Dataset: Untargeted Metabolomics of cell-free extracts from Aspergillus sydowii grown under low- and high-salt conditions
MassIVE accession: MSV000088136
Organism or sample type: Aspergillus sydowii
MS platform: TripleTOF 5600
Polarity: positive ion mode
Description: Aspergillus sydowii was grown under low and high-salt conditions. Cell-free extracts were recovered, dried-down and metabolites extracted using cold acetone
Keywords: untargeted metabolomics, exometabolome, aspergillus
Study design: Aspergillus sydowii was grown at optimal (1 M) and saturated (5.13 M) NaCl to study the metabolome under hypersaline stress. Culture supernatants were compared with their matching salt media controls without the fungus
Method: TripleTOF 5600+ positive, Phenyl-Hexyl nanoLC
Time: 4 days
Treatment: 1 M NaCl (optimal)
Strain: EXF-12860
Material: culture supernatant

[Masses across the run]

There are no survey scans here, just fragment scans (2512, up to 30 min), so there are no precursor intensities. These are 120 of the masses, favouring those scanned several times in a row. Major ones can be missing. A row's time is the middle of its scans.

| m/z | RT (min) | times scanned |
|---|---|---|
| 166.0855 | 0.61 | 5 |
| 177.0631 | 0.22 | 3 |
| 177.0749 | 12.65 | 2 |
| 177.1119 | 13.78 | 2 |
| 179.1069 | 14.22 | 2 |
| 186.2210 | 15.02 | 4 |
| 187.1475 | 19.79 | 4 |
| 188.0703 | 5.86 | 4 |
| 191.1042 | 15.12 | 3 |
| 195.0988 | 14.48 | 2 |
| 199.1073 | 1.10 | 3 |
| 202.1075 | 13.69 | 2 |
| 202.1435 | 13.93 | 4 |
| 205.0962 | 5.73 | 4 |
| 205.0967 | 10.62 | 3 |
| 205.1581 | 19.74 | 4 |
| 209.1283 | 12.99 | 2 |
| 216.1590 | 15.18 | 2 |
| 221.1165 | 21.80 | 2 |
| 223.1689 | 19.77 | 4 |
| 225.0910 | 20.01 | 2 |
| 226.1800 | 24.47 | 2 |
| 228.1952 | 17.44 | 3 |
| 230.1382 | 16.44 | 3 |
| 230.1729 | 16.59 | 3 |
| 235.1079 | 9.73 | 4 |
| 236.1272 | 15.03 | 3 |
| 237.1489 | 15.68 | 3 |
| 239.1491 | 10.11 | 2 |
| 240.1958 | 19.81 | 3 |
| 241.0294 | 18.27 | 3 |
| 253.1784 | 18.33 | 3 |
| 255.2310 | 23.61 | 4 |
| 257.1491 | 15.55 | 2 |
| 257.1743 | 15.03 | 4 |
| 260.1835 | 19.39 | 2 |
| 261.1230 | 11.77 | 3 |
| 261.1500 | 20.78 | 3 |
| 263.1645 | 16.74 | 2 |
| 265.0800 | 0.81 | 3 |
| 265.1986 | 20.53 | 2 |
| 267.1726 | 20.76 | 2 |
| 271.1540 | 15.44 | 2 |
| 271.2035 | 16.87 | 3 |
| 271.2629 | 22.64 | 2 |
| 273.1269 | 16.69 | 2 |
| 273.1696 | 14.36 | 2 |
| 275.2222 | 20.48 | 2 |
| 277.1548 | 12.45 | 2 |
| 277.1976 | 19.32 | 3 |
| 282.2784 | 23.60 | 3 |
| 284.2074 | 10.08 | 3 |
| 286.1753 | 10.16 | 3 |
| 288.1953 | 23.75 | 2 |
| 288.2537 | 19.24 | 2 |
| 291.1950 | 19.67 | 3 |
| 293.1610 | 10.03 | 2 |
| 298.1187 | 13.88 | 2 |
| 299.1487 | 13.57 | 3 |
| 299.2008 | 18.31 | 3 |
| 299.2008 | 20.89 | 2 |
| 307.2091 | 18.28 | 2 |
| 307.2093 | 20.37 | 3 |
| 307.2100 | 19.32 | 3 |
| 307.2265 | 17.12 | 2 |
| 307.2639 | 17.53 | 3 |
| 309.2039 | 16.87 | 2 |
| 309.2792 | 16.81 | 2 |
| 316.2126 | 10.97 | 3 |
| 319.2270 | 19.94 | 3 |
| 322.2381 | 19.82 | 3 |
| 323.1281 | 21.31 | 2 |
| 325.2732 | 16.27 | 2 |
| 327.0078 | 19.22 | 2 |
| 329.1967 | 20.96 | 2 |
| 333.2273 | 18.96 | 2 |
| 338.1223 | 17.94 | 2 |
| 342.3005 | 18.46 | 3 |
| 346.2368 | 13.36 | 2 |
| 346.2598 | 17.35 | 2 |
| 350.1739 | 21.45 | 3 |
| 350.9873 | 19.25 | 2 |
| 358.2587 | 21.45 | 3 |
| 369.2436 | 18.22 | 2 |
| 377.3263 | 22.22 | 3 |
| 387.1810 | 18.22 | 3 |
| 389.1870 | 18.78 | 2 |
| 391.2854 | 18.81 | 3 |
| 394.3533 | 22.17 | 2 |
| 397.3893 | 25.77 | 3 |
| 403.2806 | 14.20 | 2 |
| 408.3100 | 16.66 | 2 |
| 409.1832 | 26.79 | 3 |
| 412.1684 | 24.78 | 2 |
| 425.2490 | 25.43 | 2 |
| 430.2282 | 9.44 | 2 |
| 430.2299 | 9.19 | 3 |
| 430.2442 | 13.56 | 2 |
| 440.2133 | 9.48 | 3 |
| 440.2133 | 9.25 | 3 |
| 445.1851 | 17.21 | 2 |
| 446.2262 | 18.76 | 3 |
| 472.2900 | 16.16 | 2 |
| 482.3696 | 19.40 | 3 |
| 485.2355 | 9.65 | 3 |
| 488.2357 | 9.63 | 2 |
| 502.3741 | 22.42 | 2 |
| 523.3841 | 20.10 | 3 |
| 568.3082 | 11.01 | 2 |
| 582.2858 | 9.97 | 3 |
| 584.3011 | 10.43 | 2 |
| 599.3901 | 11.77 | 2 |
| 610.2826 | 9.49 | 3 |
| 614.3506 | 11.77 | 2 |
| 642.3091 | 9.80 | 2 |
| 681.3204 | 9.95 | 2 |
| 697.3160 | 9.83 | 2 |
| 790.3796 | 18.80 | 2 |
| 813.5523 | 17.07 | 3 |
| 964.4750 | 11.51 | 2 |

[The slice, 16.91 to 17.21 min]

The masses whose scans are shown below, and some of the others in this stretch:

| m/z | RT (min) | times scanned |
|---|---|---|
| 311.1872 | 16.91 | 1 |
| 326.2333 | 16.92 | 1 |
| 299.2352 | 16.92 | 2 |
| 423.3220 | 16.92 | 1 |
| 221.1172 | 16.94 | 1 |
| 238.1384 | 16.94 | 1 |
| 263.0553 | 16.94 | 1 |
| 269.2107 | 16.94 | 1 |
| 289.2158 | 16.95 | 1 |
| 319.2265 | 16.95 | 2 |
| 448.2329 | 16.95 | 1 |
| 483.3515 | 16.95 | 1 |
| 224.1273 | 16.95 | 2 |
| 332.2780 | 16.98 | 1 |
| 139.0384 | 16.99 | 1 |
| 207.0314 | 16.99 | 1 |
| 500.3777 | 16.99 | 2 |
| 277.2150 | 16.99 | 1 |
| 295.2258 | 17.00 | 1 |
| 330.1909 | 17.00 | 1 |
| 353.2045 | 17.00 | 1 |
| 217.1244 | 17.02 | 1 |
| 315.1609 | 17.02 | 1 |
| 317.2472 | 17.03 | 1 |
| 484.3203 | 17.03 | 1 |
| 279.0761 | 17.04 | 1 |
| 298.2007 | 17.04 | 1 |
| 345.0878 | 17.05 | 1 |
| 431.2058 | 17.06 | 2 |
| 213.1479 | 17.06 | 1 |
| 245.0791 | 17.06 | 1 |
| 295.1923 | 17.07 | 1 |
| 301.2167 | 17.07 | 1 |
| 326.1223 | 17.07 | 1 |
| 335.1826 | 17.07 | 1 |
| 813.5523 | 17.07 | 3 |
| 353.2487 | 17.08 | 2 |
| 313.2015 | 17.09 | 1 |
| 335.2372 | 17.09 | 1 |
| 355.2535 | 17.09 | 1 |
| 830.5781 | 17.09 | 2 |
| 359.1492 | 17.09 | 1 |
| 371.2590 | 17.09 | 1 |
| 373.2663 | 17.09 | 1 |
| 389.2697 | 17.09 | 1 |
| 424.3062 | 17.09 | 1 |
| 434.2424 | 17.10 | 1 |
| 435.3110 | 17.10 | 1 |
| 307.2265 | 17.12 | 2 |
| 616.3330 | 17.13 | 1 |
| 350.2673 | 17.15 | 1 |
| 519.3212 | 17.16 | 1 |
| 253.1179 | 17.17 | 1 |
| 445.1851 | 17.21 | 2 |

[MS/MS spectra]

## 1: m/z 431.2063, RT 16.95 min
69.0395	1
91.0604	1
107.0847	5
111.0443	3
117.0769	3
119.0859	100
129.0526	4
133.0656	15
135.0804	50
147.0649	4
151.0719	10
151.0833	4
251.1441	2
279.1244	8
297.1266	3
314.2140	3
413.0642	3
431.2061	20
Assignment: Tentative composition C24H31O7+.
Peaks:
- 107.0847 = C8H11+
- 119.0859 = C9H11+
- 133.0656 = C9H9O+
- 135.0804 = C9H11O+
- 279.1244 = C15H19O5+ (loss of C9H12O2)
- 431.2061 = precursor

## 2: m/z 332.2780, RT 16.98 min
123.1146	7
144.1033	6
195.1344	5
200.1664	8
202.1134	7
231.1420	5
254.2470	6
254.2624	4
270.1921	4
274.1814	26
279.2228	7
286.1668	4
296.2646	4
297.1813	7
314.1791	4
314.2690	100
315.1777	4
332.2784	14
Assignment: Tentative composition C18H38NO4+. This scan alone may not settle the call.
Candidates for C18H37NO4 [M+H]+, with the chance of each:
- 1-dodecyl-2-(hydroxymethyl)piperidine-3,4,5-triol, CCCCCCCCCCCCN1CC(O)C(O)C(O)C1CO: 0.07
- 2-dodecyl-2-(hydroxymethyl)piperidine-3,4,5-triol, CCCCCCCCCCCCC1(CO)NCC(O)C(O)C1O: 0.04
- none of these: 0.89
Peaks:
- 144.1033 = C7H14NO2+ (loss of C11H24O2)
- 200.1664 = C11H22NO2+ (loss of C7H16O2)
- 254.2470 = C16H32NO+ (loss of C2H6O3)
- 314.2690 = C18H36NO3+ (loss of H2O)
- 332.2784 = precursor

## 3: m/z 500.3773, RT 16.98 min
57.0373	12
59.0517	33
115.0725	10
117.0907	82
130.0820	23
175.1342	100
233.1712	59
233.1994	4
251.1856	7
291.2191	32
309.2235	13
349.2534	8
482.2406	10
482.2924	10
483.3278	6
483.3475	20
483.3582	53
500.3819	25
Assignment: Ion formula C24H54NO9+; adduct and structure open. This ion alone may not settle the call.
Peaks:
- 117.0907 = C6H13O2+
- 175.1342 = C9H19O3+
- 251.1856 = C12H27O5+
- 483.3582 = C24H51O9+ (loss of NH3)
- 500.3819 = precursor

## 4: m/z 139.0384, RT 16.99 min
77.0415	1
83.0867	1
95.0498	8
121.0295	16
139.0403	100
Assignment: Likely formula C7H6O3 ([M+H]+, ion C7H7O3+).
Candidates for C7H6O3 [M+H]+, with the chance of each:
- 3-hydroxybenzoic acid, O=C(O)c1cccc(O)c1: 0.16
- 4-Hydroxybenzoic acid, O=C(O)c1ccc(O)cc1: 0.04
- none of these: 0.80
Peaks:
- 95.0498 = C6H7O+ (loss of CO2)
- 121.0295 = C7H5O2+ (loss of H2O)
- 139.0403 = precursor

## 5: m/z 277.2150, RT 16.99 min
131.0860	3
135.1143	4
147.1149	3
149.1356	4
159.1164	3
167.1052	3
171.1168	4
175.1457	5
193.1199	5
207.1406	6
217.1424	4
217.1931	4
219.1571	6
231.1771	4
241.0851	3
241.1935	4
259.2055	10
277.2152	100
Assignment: Ion formula C18H29O2+; adduct and structure open.

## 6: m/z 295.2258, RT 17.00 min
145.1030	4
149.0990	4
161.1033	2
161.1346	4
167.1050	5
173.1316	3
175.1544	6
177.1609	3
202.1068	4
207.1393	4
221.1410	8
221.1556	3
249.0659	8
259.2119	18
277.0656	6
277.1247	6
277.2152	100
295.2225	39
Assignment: Likely formula C18H30O3 ([M+H]+, ion C18H31O3+).
Peaks:
- 207.1393 = C13H19O2+ (loss of C5H12O)
- 277.2152 = C18H29O2+ (loss of H2O)

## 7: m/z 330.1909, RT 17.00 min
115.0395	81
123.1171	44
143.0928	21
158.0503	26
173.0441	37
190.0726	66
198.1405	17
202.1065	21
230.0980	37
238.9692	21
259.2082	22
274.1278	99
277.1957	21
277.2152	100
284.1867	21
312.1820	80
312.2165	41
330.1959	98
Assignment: Mass differences fit H2O to 312.1820, CH2O2 to 284.1867, C4H8 to 274.1278. Fragments with one fitting formula: 123.1171 C9H15+.

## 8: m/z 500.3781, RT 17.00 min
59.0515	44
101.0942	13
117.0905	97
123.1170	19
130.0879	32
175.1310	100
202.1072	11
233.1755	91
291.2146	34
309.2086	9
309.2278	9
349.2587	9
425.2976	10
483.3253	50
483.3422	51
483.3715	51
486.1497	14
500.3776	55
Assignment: Tentative composition C24H54NO9+. This ion alone may not settle the call.

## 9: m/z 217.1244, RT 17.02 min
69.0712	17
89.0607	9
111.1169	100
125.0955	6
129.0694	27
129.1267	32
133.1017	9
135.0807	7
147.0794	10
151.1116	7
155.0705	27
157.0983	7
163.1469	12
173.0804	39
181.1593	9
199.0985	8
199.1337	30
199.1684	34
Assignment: Fragments with one fitting formula: 133.1017 C10H13+, 111.1169 C8H15+, 69.0712 C5H9+.

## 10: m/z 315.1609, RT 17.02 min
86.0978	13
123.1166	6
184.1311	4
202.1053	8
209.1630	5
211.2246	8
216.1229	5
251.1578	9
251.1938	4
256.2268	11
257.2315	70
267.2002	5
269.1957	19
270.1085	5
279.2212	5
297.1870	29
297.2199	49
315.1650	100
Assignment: Tentative composition C19H24ClN2+.

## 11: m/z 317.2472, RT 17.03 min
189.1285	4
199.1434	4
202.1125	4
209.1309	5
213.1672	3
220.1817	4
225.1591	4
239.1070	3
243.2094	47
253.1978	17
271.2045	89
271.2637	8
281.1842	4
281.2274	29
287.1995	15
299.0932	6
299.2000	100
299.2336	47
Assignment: Tentative composition C21H33O2+.
Candidates for C21H32O2 [M+H]+, with the chance of each:
- 5beta-pregnan-3,20-dione, CC(=O)C1CCC2C3CCC4CC(=O)CCC4(C)C3CCC12C: 0.11
- pregnenolone, CC(=O)C1CCC2C3CC=C4CC(O)CCC4(C)C3CCC12C: 0.08
- none of these: 0.81
Peaks:
- 243.2094 = C18H27+ (loss of C3H6O2)
- 253.1978 = C19H25+
- 271.2045 = C19H27O+ (loss of C2H6O)
- 281.2274 = C21H29+ (loss of 2 H2O)
- 287.1995 = C19H27O2+ (loss of C2H6)

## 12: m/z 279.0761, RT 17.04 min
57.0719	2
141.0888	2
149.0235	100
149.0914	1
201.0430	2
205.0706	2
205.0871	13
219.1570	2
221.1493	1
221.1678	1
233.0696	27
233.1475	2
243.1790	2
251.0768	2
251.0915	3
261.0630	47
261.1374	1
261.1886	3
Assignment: Mass differences fit CH2O2 to 233.0696. Tentative formulas, best first: C12H17NaO4P+ 0.10.

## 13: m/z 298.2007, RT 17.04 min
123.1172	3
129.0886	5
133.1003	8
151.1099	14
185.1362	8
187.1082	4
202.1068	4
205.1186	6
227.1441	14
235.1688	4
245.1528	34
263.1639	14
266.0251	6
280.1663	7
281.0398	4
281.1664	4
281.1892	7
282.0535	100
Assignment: Tentative composition C16H28NO4+. This ion alone may not settle the call.

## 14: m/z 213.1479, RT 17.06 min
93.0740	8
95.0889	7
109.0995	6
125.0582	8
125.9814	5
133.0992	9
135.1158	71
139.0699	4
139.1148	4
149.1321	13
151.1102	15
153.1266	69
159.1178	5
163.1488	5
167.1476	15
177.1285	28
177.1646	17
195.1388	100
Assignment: Mass differences fit H2O to 195.1388, 2 H2O to 177.1285, C2H4O2 to 153.1266, CH2O2 + H2O to 149.1321. Tentative formulas, best first: C12H21O3+ 0.95. Under C12H21O3+: peaks explained: 195.1388 C12H19O2+, 177.1285 C12H17O+, 159.1178 C12H15+, 153.1266 C10H17O+, 149.1321 C11H17+, 135.1158 C10H15+.

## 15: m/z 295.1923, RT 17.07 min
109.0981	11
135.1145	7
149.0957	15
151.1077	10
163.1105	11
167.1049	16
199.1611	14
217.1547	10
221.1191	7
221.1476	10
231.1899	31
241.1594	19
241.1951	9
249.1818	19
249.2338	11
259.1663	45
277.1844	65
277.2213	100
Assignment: Tentative composition C17H27O4+. This ion alone may not settle the call. Much of the strong signal is not assigned to this ion.

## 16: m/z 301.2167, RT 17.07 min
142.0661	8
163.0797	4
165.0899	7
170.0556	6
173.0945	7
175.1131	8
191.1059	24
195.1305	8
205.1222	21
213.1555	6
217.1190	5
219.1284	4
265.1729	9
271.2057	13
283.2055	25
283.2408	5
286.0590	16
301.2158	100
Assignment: Ion formula C20H29O2+; adduct and structure open.
Candidates for C20H28O2 [M+H]+, with the chance of each:
- 7-oxodehydroabietinol, CC(C)c1ccc2c(c1)C(=O)CC1C(C)(CO)CCCC21C: 0.07
- CC(C)C1=C2CCC3C(C)(C)CCCC3(C)C2=CC(=O)C1=O: 0.05
- none of these: 0.88
Peaks:
- 165.0899 = C10H13O2+ (loss of C10H16)
- 173.0945 = C12H13O+ (loss of C8H16O)
- 175.1131 = C12H15O+ (loss of C8H14O)
- 191.1059 = C12H15O2+ (loss of C8H14)
- 205.1222 = C13H17O2+ (loss of C7H12)
- 271.2057 = C19H27O+ (loss of CH2O)
- 283.2055 = C20H27O+ (loss of H2O)
- 301.2158 = precursor

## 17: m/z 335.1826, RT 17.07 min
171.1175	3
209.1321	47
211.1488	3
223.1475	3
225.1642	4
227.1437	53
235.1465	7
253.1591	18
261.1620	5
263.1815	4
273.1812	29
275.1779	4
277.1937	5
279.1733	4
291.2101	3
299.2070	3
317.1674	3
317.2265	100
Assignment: Likely formula C17H28O5 ([M+Na]+, ion C17H28NaO5+). This ion alone may not settle the call.
Peaks:
- 227.1437 = C16H19O+
- 273.1812 = C16H26NaO2+ (loss of CH2O3)

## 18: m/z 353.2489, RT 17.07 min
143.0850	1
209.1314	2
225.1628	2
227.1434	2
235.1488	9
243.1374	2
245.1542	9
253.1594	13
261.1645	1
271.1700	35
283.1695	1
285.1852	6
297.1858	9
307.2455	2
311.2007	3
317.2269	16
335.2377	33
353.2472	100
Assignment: Ion formula C24H33O2+; adduct and structure open. Likely class: Steroids and steroid derivatives. May be an in-source fragment.
Peaks:
- 209.1314 = C16H17+ (loss of C8H16O2)
- 225.1628 = C17H21+ (loss of C7H12O2)
- 227.1434 = C16H19O+ (loss of C8H14O)
- 235.1488 = C18H19+ (loss of C6H14O2)
- 243.1374 = C16H19O2+ (loss of C8H14)
- 245.1542 = C16H21O2+ (loss of C8H12)
- 253.1594 = C18H21O+ (loss of C6H12O)
- 271.1700 = C18H23O2+ (loss of C6H10)
- 285.1852 = C19H25O2+ (loss of C5H8)
- 297.1858 = C20H25O2+ (loss of C4H8)
- 307.2455 = C23H31+ (loss of CH2O2)
- 311.2007 = C21H27O2+ (loss of C3H6)
- 317.2269 = C24H29+ (loss of 2 H2O)
- 335.2377 = C24H31O+ (loss of H2O)
- 353.2472 = precursor

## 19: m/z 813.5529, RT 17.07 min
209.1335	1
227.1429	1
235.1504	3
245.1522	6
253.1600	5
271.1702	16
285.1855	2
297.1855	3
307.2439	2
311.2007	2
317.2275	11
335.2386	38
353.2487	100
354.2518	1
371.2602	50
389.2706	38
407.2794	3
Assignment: Ion formula C48H77O10+; adduct and structure open. Likely class: Steroids and steroid derivatives.
Peaks:
- 245.1522 = C16H21O2+
- 253.1600 = C18H21O+
- 271.1702 = C18H23O2+
- 317.2275 = C24H29+
- 335.2386 = C24H31O+
- 353.2487 = C24H33O2+
- 371.2602 = C24H35O3+
- 389.2706 = C24H37O4+

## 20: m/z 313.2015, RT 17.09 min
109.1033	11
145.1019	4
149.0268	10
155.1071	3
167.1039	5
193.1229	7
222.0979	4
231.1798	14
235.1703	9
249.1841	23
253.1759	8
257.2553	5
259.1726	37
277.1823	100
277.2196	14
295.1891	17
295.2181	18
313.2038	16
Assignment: Appears at about the same time as scan 17, and the two masses fit one molecule, C17H28O5, as [M+Na]+ there and [M+H]+ here. That would make the ion C17H29O5+.
Peaks:
- 193.1229 = C12H17O2+ (loss of C5H12O3)
- 235.1703 = C15H23O2+ (loss of C2H6O3)
- 249.1841 = C16H25O2+ (loss of CH2O2 + H2O)
- 277.1823 = C17H25O3+ (loss of 2 H2O)
- 295.1891 = C17H27O4+ (loss of H2O)
- 313.2038 = precursor

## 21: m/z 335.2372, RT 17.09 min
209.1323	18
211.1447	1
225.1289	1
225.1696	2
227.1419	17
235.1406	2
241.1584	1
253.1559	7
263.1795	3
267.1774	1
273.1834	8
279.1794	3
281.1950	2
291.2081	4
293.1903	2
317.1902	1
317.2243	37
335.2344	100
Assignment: Tentative composition C24H31O+. May be an in-source fragment.
Peaks:
- 209.1323 = C16H17+ (loss of C8H14O)
- 227.1419 = C16H19O+ (loss of C8H12)
- 263.1795 = C20H23+ (loss of C4H8O)
- 291.2081 = C22H27+ (loss of C2H4O)
- 293.1903 = C21H25O+ (loss of C3H6)
- 317.2243 = C24H29+ (loss of H2O)
- 335.2344 = precursor

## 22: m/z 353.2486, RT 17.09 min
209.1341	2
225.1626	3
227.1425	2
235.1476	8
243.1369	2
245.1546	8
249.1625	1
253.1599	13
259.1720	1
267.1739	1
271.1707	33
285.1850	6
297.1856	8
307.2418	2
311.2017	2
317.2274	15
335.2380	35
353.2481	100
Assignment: Ion formula C24H33O2+; adduct and structure open. Likely class: Steroids and steroid derivatives. May be an in-source fragment.
Peaks:
- 209.1341 = C16H17+ (loss of C8H16O2)
- 225.1626 = C17H21+ (loss of C7H12O2)
- 227.1425 = C16H19O+ (loss of C8H14O)
- 235.1476 = C18H19+ (loss of C6H14O2)
- 243.1369 = C16H19O2+ (loss of C8H14)
- 245.1546 = C16H21O2+ (loss of C8H12)
- 253.1599 = C18H21O+ (loss of C6H12O)
- 271.1707 = C18H23O2+ (loss of C6H10)
- 285.1850 = C19H25O2+ (loss of C5H8)
- 297.1856 = C20H25O2+ (loss of C4H8)
- 307.2418 = C23H31+ (loss of CH2O2)
- 311.2017 = C21H27O2+ (loss of C3H6)
- 317.2274 = C24H29+ (loss of 2 H2O)
- 335.2380 = C24H31O+ (loss of H2O)
- 353.2481 = precursor

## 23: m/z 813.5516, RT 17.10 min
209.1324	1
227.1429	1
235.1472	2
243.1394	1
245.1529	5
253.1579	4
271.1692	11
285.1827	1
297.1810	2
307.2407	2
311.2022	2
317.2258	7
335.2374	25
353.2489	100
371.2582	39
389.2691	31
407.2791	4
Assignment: Ion formula C48H77O10+; adduct and structure open. Likely class: Steroids and steroid derivatives.
Peaks:
- 245.1529 = C16H21O2+
- 271.1692 = C18H23O2+
- 317.2258 = C24H29+
- 335.2374 = C24H31O+
- 353.2489 = C24H33O2+
- 371.2582 = C24H35O3+
- 389.2691 = C24H37O4+

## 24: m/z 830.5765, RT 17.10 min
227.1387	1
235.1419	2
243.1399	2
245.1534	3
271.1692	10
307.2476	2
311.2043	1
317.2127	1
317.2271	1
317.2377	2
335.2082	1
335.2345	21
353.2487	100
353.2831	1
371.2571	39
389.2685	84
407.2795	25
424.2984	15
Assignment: [2M+NH4]+ of C24H38O5; best candidate, uncertain: 3-alpha-7-beta-12-keto, CC(CCC(=O)O)C1CCC2C3C(O)CC4CC(O)CCC4(C)C3CC(=O)C12C. Likely class: Steroids and steroid derivatives. This ion alone may not settle the call.
Peaks:
- 271.1692 = C18H23O2+
- 335.2345 = C24H31O+
- 353.2487 = C24H33O2+
- 371.2571 = C24H35O3+
- 389.2685 = C24H37O4+
- 407.2795 = C24H39O5+
- 424.2984 = C31H38N+

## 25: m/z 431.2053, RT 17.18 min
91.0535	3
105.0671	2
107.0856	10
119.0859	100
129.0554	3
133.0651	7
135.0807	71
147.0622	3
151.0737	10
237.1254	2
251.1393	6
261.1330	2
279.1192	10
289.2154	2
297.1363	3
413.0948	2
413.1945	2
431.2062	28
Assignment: Tentative composition C24H31O7+.
Peaks:
- 107.0856 = C8H11+
- 119.0859 = C9H11+
- 133.0651 = C9H9O+
- 135.0807 = C9H11O+
- 431.2062 = precursor

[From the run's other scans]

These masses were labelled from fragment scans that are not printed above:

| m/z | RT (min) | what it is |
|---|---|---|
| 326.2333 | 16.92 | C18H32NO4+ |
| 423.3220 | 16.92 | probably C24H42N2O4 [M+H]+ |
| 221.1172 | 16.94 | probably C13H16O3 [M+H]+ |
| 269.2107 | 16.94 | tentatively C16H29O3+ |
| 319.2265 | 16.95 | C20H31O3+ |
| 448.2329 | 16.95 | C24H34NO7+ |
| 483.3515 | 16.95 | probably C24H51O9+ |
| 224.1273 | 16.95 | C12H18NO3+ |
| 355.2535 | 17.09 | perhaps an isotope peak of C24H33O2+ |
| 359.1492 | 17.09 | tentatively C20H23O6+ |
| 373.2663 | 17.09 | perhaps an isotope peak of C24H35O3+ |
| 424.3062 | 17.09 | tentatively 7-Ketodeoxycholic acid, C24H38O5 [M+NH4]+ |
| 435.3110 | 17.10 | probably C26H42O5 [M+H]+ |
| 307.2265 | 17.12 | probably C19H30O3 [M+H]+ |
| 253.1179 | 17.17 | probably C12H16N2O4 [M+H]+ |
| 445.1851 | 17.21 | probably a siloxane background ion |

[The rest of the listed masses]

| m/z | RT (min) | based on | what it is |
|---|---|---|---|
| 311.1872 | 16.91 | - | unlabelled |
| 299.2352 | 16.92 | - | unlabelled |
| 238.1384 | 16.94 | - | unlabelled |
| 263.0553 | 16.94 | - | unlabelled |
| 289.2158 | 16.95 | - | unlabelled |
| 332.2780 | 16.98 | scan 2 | tentatively C18H38NO4+ |
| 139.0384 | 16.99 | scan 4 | probably C7H6O3 [M+H]+ |
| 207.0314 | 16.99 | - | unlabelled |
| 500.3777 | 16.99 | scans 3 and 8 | probably C24H54NO9+ |
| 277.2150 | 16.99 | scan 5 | probably C18H29O2+ |
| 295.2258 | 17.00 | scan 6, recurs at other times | probably C18H30O3 [M+H]+ (perhaps background, or a peak's tail) |
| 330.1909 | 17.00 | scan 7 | unlabelled |
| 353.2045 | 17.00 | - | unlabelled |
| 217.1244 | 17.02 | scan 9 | unlabelled |
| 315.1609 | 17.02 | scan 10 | tentatively C19H24ClN2+ |
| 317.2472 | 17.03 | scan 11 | tentatively C21H33O2+ |
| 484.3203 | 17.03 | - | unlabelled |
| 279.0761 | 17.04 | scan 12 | unlabelled |
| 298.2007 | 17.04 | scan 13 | tentatively C16H28NO4+ |
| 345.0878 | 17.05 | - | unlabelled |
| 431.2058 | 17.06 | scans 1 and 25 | tentatively C24H31O7+ |
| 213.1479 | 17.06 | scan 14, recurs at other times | unlabelled (perhaps background, or a peak's tail) |
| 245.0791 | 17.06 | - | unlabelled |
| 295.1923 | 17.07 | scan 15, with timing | probably [M+H-H2O]+ of the molecule that gives 313.2015 (C17H28O5) |
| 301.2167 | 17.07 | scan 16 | C20H29O2+ |
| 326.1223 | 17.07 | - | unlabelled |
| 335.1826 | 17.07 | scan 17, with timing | probably [M+Na]+ of the molecule that gives 313.2015 (C17H28O5) |
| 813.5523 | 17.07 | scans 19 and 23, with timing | probably [2M+H]+ of the molecule that gives 424.3062 (tentatively 7-Ketodeoxycholic acid) |
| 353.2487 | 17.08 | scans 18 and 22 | C24H33O2+ |
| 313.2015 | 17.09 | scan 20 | probably C17H28O5 [M+H]+ |
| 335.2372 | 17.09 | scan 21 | tentatively C24H31O+ |
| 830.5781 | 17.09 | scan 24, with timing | tentatively 3-alpha-7-beta-12-keto, C24H38O5 [2M+NH4]+, though it may just be [2M+NH4]+ of the molecule that gives 424.3062 (tentatively 7-Ketodeoxycholic acid) |
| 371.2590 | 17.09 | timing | probably [M+H-2H2O]+ of the molecule that gives 424.3062 (tentatively 7-Ketodeoxycholic acid) |
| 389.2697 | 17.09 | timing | probably [M+H-H2O]+ of the molecule that gives 424.3062 (tentatively 7-Ketodeoxycholic acid) |
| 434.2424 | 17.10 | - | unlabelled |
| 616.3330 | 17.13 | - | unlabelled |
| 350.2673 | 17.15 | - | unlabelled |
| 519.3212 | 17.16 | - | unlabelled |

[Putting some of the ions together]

- At 17.09 min, 3 masses probably come from one molecule, C17H28O5: 313.2015 [M+H]+, 335.1826 [M+Na]+ and 295.1923 [M+H-H2O]+.
- At 17.09 min, 4 masses probably come from one molecule, tentatively 7-Ketodeoxycholic acid (C24H38O5): 424.3062 [M+NH4]+, 389.2697 [M+H-H2O]+, 371.2590 [M+H-2H2O]+ and 813.5523 [2M+H]+.